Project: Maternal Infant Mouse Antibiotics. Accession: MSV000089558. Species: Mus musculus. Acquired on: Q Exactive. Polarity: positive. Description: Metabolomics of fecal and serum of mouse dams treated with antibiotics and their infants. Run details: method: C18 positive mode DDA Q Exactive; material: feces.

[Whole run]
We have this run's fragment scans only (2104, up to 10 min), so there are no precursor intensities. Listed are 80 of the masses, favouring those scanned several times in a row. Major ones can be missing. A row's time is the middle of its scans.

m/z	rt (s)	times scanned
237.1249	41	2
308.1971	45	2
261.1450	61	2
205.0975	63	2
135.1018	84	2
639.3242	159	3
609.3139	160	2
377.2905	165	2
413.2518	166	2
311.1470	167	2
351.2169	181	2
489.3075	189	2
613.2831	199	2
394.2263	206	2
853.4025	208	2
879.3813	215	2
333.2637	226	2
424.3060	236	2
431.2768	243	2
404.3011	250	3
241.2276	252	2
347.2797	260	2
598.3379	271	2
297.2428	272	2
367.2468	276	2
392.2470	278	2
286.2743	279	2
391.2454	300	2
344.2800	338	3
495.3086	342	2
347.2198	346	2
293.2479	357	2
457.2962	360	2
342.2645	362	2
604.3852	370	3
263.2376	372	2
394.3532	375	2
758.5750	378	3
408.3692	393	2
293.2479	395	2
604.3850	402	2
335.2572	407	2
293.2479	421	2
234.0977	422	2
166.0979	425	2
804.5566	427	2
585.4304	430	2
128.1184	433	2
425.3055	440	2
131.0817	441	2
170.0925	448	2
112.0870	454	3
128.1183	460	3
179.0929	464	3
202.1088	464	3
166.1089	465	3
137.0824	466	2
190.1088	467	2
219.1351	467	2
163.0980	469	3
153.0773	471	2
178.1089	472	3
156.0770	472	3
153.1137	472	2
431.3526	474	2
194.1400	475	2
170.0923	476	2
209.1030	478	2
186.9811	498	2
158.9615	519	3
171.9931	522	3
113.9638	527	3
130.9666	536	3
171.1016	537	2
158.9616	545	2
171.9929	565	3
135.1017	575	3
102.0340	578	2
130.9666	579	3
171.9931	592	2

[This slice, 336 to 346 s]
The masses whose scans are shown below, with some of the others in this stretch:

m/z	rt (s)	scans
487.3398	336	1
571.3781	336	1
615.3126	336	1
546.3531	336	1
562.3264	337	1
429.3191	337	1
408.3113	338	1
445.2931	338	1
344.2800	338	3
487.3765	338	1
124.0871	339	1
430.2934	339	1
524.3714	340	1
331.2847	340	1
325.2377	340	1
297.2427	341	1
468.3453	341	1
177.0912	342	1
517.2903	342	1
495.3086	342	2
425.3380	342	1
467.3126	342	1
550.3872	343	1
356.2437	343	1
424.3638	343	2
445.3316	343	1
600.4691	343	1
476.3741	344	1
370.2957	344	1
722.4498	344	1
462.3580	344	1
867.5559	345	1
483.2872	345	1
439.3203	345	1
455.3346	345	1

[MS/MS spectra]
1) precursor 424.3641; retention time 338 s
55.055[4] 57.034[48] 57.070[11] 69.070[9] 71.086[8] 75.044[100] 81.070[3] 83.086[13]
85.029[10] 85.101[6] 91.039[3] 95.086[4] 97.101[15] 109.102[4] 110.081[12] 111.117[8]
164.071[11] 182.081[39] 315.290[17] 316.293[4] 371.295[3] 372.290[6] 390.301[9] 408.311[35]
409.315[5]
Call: C22H50NO6+; most likely C22H46O6 as [M+NH4]+. No structure assigned.
Candidates for C22H46O6 [M+NH4]+, with the chance of each: 3-[16-(2,3-dihydroxypropoxy)hexadecoxy]propane-1,2-diol, OCC(O)COCCCCCCCCCCCCCCCCOCC(O)CO: 0.26 | other: 0.74
Peaks: 57.034 C3H5O+ | 57.070 C4H9+ | 69.070 C5H9+ | 71.086 C5H11+ | 75.044 C3H7O2+ | 83.086 C6H11+ | 85.029 C4H5O2+ | 85.101 C6H13+ | 97.101 C7H13+ | 111.117 C8H15+ | 315.290 C19H39O3+

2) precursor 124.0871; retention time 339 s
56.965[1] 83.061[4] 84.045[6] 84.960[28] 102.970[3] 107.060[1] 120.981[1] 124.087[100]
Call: Ion formula probably C6H10N3+. The call may need more than this one scan.

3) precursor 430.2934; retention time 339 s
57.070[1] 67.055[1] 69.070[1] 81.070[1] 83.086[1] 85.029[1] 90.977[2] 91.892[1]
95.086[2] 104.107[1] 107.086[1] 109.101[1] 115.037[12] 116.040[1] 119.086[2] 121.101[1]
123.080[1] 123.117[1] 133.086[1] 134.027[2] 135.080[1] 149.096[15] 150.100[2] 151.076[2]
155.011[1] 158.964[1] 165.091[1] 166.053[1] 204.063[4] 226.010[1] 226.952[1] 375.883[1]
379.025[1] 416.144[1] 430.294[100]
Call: Ion formula probably C24H41NNaO4+. This ion alone may not settle the call.
Peaks: 57.070 C4H9+ | 67.055 C5H7+ | 69.070 C5H9+ | 81.070 C6H9+ | 83.086 C6H11+ | 85.029 C4H5O2+ | 95.086 C7H11+ | 107.086 C8H11+ | 109.101 C8H13+ | 115.037 C3H8NaO3+ | 119.086 C9H11+ | 123.080 C8H11O+ | 123.117 C9H15+ | 149.096 C10H13O+ | 151.076 C9H11O2+ | 204.063 C9H11NNaO3+ | 430.294 precursor

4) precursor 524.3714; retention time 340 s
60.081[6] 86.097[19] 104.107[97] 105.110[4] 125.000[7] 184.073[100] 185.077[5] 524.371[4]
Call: Lipid: LPC 18:0 (C26H54NO7P, [M+H]+).
Peaks: 60.081 C3H10N+ | 86.097 C5H12N+ | 104.107 C5H14NO+ | 125.000 C2H6O4P+ | 184.073 C5H15NO4P+ | 524.371 precursor

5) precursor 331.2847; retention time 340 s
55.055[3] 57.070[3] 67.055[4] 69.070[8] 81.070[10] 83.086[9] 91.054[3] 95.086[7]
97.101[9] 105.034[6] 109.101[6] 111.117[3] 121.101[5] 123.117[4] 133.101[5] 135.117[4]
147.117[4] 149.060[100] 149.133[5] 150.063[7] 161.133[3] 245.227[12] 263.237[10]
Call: C19H39O4+; most likely C19H38O4 as [M+H]+. No structure assigned.

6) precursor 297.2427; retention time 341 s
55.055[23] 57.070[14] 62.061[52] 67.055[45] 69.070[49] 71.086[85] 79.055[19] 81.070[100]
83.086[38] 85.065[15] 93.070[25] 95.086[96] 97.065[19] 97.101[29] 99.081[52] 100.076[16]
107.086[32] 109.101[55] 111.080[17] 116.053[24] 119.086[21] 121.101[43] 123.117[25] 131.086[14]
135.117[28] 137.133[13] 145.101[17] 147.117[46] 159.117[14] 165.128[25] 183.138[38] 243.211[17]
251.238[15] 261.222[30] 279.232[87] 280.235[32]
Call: The ion is C18H33O3+.
Peaks: 55.055 C4H7+ | 57.070 C4H9+ | 67.055 C5H7+ | 69.070 C5H9+ | 71.086 C5H11+ | 79.055 C6H7+ | 81.070 C6H9+ | 83.086 C6H11+ | 85.065 C5H9O+ | 93.070 C7H9+ | 95.086 C7H11+ | 97.065 C6H9O+ | 97.101 C7H13+ | 99.081 C6H11O+ | 107.086 C8H11+ | 109.101 C8H13+ | 111.080 C7H11O+ | 119.086 C9H11+ | 121.101 C9H13+ | 123.117 C9H15+ | 131.086 C10H11+ | 135.117 C10H15+ | 137.133 C10H17+ | 145.101 C11H13+ | 147.117 C11H15+ | 159.117 C12H15+ | 165.128 C11H17O+ | 183.138 C11H19O2+ | 243.211 C18H27+ (loss of 3 H2O) | 251.238 C17H31O+ (loss of CH2O2) | 261.222 C18H29O+ (loss of 2 H2O) | 279.232 C18H31O2+ (loss of H2O)

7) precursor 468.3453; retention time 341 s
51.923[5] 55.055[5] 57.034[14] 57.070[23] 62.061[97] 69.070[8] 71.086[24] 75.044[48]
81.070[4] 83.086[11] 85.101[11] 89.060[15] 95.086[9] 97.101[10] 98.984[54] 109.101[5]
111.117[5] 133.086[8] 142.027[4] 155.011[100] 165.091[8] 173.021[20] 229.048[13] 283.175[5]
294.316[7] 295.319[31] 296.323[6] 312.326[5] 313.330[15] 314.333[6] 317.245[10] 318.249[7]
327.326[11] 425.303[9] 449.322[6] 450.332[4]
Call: A weak lead: LPE O-18:0, C23H50NO6P, [M+H]+.
Peaks: 55.055 C4H7+ | 57.034 C3H5O+ | 57.070 C4H9+ | 62.061 C2H8NO+ | 69.070 C5H9+ | 71.086 C5H11+ | 75.044 C3H7O2+ | 83.086 C6H11+ | 85.101 C6H13+ | 95.086 C7H11+ | 97.101 C7H13+ | 98.984 H4O4P+ | 109.101 C8H13+ | 111.117 C8H15+ | 142.027 C2H9NO4P+ | 155.011 C3H8O5P+ | 165.091 C10H13O2+ | 173.021 C3H10O6P+ | 294.316 C20H40N+ | 312.326 C20H42NO+ | 327.326 C21H43O2+ | 425.303 C21H46O6P+ (loss of C2H5N)

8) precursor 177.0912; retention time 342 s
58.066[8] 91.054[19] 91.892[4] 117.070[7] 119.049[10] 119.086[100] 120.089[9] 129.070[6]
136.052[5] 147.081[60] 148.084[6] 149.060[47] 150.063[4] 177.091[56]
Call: The ion is C11H13O2+. Likely class: Benzodioxoles.
Peaks: 91.054 C7H7+ (loss of C4H6O2) | 117.070 C9H9+ (loss of C2H4O2) | 119.049 C8H7O+ (loss of C3H6O) | 119.086 C9H11+ (loss of C2H2O2) | 129.070 C10H9+ (loss of CH4O2) | 147.081 C10H11O+ (loss of CH2O) | 149.060 C9H9O2+ (loss of C2H4) | 177.091 precursor

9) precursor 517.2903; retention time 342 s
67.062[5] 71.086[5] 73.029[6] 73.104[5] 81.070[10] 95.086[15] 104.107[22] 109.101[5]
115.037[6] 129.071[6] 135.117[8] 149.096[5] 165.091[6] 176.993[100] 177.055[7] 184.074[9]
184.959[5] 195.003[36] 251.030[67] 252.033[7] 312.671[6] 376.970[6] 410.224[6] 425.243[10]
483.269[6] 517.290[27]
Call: A weak lead: LPG O-18:2, C24H47O8P, [M+Na]+.
Peaks: 71.086 C5H11+ | 73.029 C3H5O2+ | 81.070 C6H9+ | 95.086 C7H11+ | 109.101 C8H13+ | 115.037 C3H8NaO3+ | 129.071 C10H9+ | 135.117 C10H15+ | 149.096 C10H13O+ | 165.091 C10H13O2+ | 176.993 C3H7NaO5P+ | 177.055 C10H9O3+ | 195.003 C3H9NaO6P+ | 251.030 C6H13NaO7P+ | 425.243 C21H39NaO5P+ (loss of C3H8O3) | 517.290 precursor

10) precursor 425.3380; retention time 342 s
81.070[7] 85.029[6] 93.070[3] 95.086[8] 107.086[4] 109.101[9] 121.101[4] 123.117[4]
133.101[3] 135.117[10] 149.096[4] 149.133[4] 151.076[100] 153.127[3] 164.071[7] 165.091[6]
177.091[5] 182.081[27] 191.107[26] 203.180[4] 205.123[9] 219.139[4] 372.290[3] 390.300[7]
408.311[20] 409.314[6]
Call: Ion formula probably C24H45N2O4+.
Peaks: 81.070 C6H9+ | 85.029 C4H5O2+ | 95.086 C7H11+ | 107.086 C8H11+ | 109.101 C8H13+ | 123.117 C9H15+ | 135.117 C10H15+ | 151.076 C9H11O2+ | 164.071 C9H10NO2+ | 165.091 C10H13O2+ | 177.091 C11H13O2+ | 182.081 C9H12NO3+ | 191.107 C12H15O2+ | 205.123 C13H17O2+ | 390.300 C24H40NO3+ (loss of H2O + NH3) | 408.311 C24H42NO4+ (loss of NH3)

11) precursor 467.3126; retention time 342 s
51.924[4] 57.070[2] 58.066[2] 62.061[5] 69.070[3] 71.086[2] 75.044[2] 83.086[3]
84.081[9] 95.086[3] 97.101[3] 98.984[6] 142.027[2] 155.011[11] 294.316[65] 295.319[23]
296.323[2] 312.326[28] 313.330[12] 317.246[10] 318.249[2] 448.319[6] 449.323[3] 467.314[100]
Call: By mass alone: 84.081 C5H10N+, 62.061 C2H8NO+. No confident formula. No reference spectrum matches.

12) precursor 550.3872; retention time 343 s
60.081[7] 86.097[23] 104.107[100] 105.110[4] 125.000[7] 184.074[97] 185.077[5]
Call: LPC 20:1, C28H56NO7P, [M+H]+; lysophosphatidylcholine by its class-specific fragments.
Peaks: 60.081 C3H10N+ | 86.097 C5H12N+ | 104.107 C5H14NO+ | 125.000 C2H6O4P+ | 184.074 C5H15NO4P+

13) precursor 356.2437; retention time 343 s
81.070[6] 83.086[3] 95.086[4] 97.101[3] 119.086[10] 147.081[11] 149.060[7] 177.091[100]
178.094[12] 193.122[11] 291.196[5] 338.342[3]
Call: [M+NH4]+ of C19H30O5, probably Piperonyl butoxide, CCCCOCCOCCOCc1cc2c(cc1CCC)OCO2. Likely class: Benzodioxoles.
Candidates for C19H30O5 [M+NH4]+, with the chance of each: Piperonyl butoxide, CCCCOCCOCCOCc1cc2c(cc1CCC)OCO2: 0.88 | other: 0.12
Peaks: 81.070 C6H9+ | 119.086 C9H11+ | 147.081 C10H11O+ | 149.060 C9H9O2+ | 177.091 C11H13O2+ from *Cc1cc2c(cc1CCC)OCO2 | 193.122 C12H17O2+ | 291.196 C18H27O3+

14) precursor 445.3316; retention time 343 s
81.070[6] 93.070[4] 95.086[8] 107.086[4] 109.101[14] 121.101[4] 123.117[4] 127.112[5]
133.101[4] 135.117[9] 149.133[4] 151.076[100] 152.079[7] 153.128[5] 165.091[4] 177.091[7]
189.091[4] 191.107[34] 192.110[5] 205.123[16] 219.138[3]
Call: The ion is C28H45O4+. Likely class: Prenol lipids.
Peaks: 81.070 C6H9+ | 93.070 C7H9+ | 95.086 C7H11+ | 107.086 C8H11+ | 109.101 C8H13+ | 121.101 C9H13+ | 123.117 C9H15+ | 127.112 C8H15O+ | 135.117 C10H15+ | 149.133 C11H17+ | 151.076 C9H11O2+ | 153.128 C10H17O+ | 165.091 C10H13O2+ | 177.091 C11H13O2+ | 189.091 C12H13O2+ | 191.107 C12H15O2+ | 205.123 C13H17O2+

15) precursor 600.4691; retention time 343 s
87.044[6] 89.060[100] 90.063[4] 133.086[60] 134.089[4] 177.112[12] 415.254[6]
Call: [M+NH4]+ of C30H62O10; probably Polidocanol, CCCCCCCCCCCCOCCOCCOCCOCCOCCOCCOCCOCCOCCO or a near isomer. Likely class: Organooxygen compounds.
Peaks: 87.044 C4H7O2+ | 89.060 C4H9O2+ | 133.086 C6H13O3+ | 177.112 C8H17O4+ | 415.254 C18H39O10+

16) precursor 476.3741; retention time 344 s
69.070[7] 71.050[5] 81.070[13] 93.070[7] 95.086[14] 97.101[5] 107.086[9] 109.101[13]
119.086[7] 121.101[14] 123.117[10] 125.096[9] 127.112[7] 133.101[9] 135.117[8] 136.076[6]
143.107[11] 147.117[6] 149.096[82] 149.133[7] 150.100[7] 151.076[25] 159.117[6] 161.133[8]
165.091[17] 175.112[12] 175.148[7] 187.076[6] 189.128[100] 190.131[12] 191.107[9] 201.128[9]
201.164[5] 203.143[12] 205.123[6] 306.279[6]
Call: The ion is C29H50NO4+. Likely class: Prenol lipids.
Peaks: 69.070 C5H9+ | 71.050 C4H7O+ | 81.070 C6H9+ | 93.070 C7H9+ | 95.086 C7H11+ | 97.101 C7H13+ | 107.086 C8H11+ | 109.101 C8H13+ | 119.086 C9H11+ | 121.101 C9H13+ | 123.117 C9H15+ | 125.096 C8H13O+ | 127.112 C8H15O+ | 133.101 C10H13+ | 135.117 C10H15+ | 143.107 C8H15O2+ | 147.117 C11H15+ | 149.096 C10H13O+ | 149.133 C11H17+ | 151.076 C9H11O2+ | 159.117 C12H15+ | 161.133 C12H17+ | 165.091 C10H13O2+ | 175.112 C12H15O+ | 175.148 C13H19+ | 187.076 C12H11O2+ | 189.128 C13H17O+ | 191.107 C12H15O2+ | 201.128 C14H17O+ | 201.164 C15H21+ | 203.143 C14H19O+ | 205.123 C13H17O2+ | 306.279 C20H36NO+

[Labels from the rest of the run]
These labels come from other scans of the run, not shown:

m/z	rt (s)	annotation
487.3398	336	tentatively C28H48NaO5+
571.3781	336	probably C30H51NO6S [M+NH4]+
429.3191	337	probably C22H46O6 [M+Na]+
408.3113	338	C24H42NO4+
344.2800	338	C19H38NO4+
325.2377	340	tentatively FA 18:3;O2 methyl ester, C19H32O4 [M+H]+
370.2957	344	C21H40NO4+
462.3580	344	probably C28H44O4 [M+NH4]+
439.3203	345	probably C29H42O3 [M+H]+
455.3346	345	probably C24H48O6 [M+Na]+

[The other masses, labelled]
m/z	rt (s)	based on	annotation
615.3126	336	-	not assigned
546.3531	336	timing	probably [M+Na]+ of the molecule that gives 524.3714 (LPC 18:0)
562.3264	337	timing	probably [M+K]+ of the molecule that gives 524.3714 (LPC 18:0)
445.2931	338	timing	probably [M+K]+ of the molecule that gives 424.3638 (C22H46O6), in a PEG-type series, so probably a contaminant
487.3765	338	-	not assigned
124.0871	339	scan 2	tentatively C6H10N3+
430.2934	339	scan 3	tentatively C24H41NNaO4+
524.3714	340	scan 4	LPC 18:0, C26H54NO7P [M+H]+
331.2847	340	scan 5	probably C19H38O4 [M+H]+
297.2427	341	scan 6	C18H33O3+
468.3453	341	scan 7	tentatively LPE O-18:0, C23H50NO6P [M+H]+
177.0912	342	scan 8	C11H13O2+
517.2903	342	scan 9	tentatively LPG O-18:2, C24H47O8P [M+Na]+
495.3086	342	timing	probably [M+H]+ of the molecule that gives 517.2903 (tentatively LPG O-18:2)
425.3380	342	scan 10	tentatively C24H45N2O4+
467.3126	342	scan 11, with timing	probably [M+Na]+ of the molecule that gives 462.3580 (C28H44O4)
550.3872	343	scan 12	LPC 20:1, C28H56NO7P [M+H]+
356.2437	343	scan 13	likely Piperonyl butoxide, C19H30O5 [M+NH4]+
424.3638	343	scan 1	probably C22H46O6 [M+NH4]+, in a PEG-type series, so probably a contaminant
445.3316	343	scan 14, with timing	probably [M+H]+ of the molecule that gives 462.3580 (C28H44O4)
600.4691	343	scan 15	likely Polidocanol or an isomer, C30H62O10 [M+NH4]+, usually a lab contaminant
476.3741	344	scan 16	C29H50NO4+
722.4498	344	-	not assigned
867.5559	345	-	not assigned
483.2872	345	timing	probably [M+K]+ of the molecule that gives 462.3580 (C28H44O4)

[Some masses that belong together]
- At 340 s, 3 masses probably come from one molecule, LPC 18:0 (C26H54NO7P): 524.3714 [M+H]+, 546.3531 [M+Na]+ and 562.3264 [M+K]+.
- At 342 s, 2 masses probably come from one molecule, tentatively LPG O-18:2 (C24H47O8P): 517.2903 [M+Na]+ and 495.3086 [M+H]+.
- At 343 s, 2 masses probably come from one molecule, C22H46O6, in a PEG-type series, so probably a contaminant: 424.3638 [M+NH4]+ and 445.2931 [M+K]+.
- At 344 s, 4 masses probably come from one molecule, C28H44O4: 462.3580 [M+NH4]+, 445.3316 [M+H]+, 467.3126 [M+Na]+ and 483.2872 [M+K]+.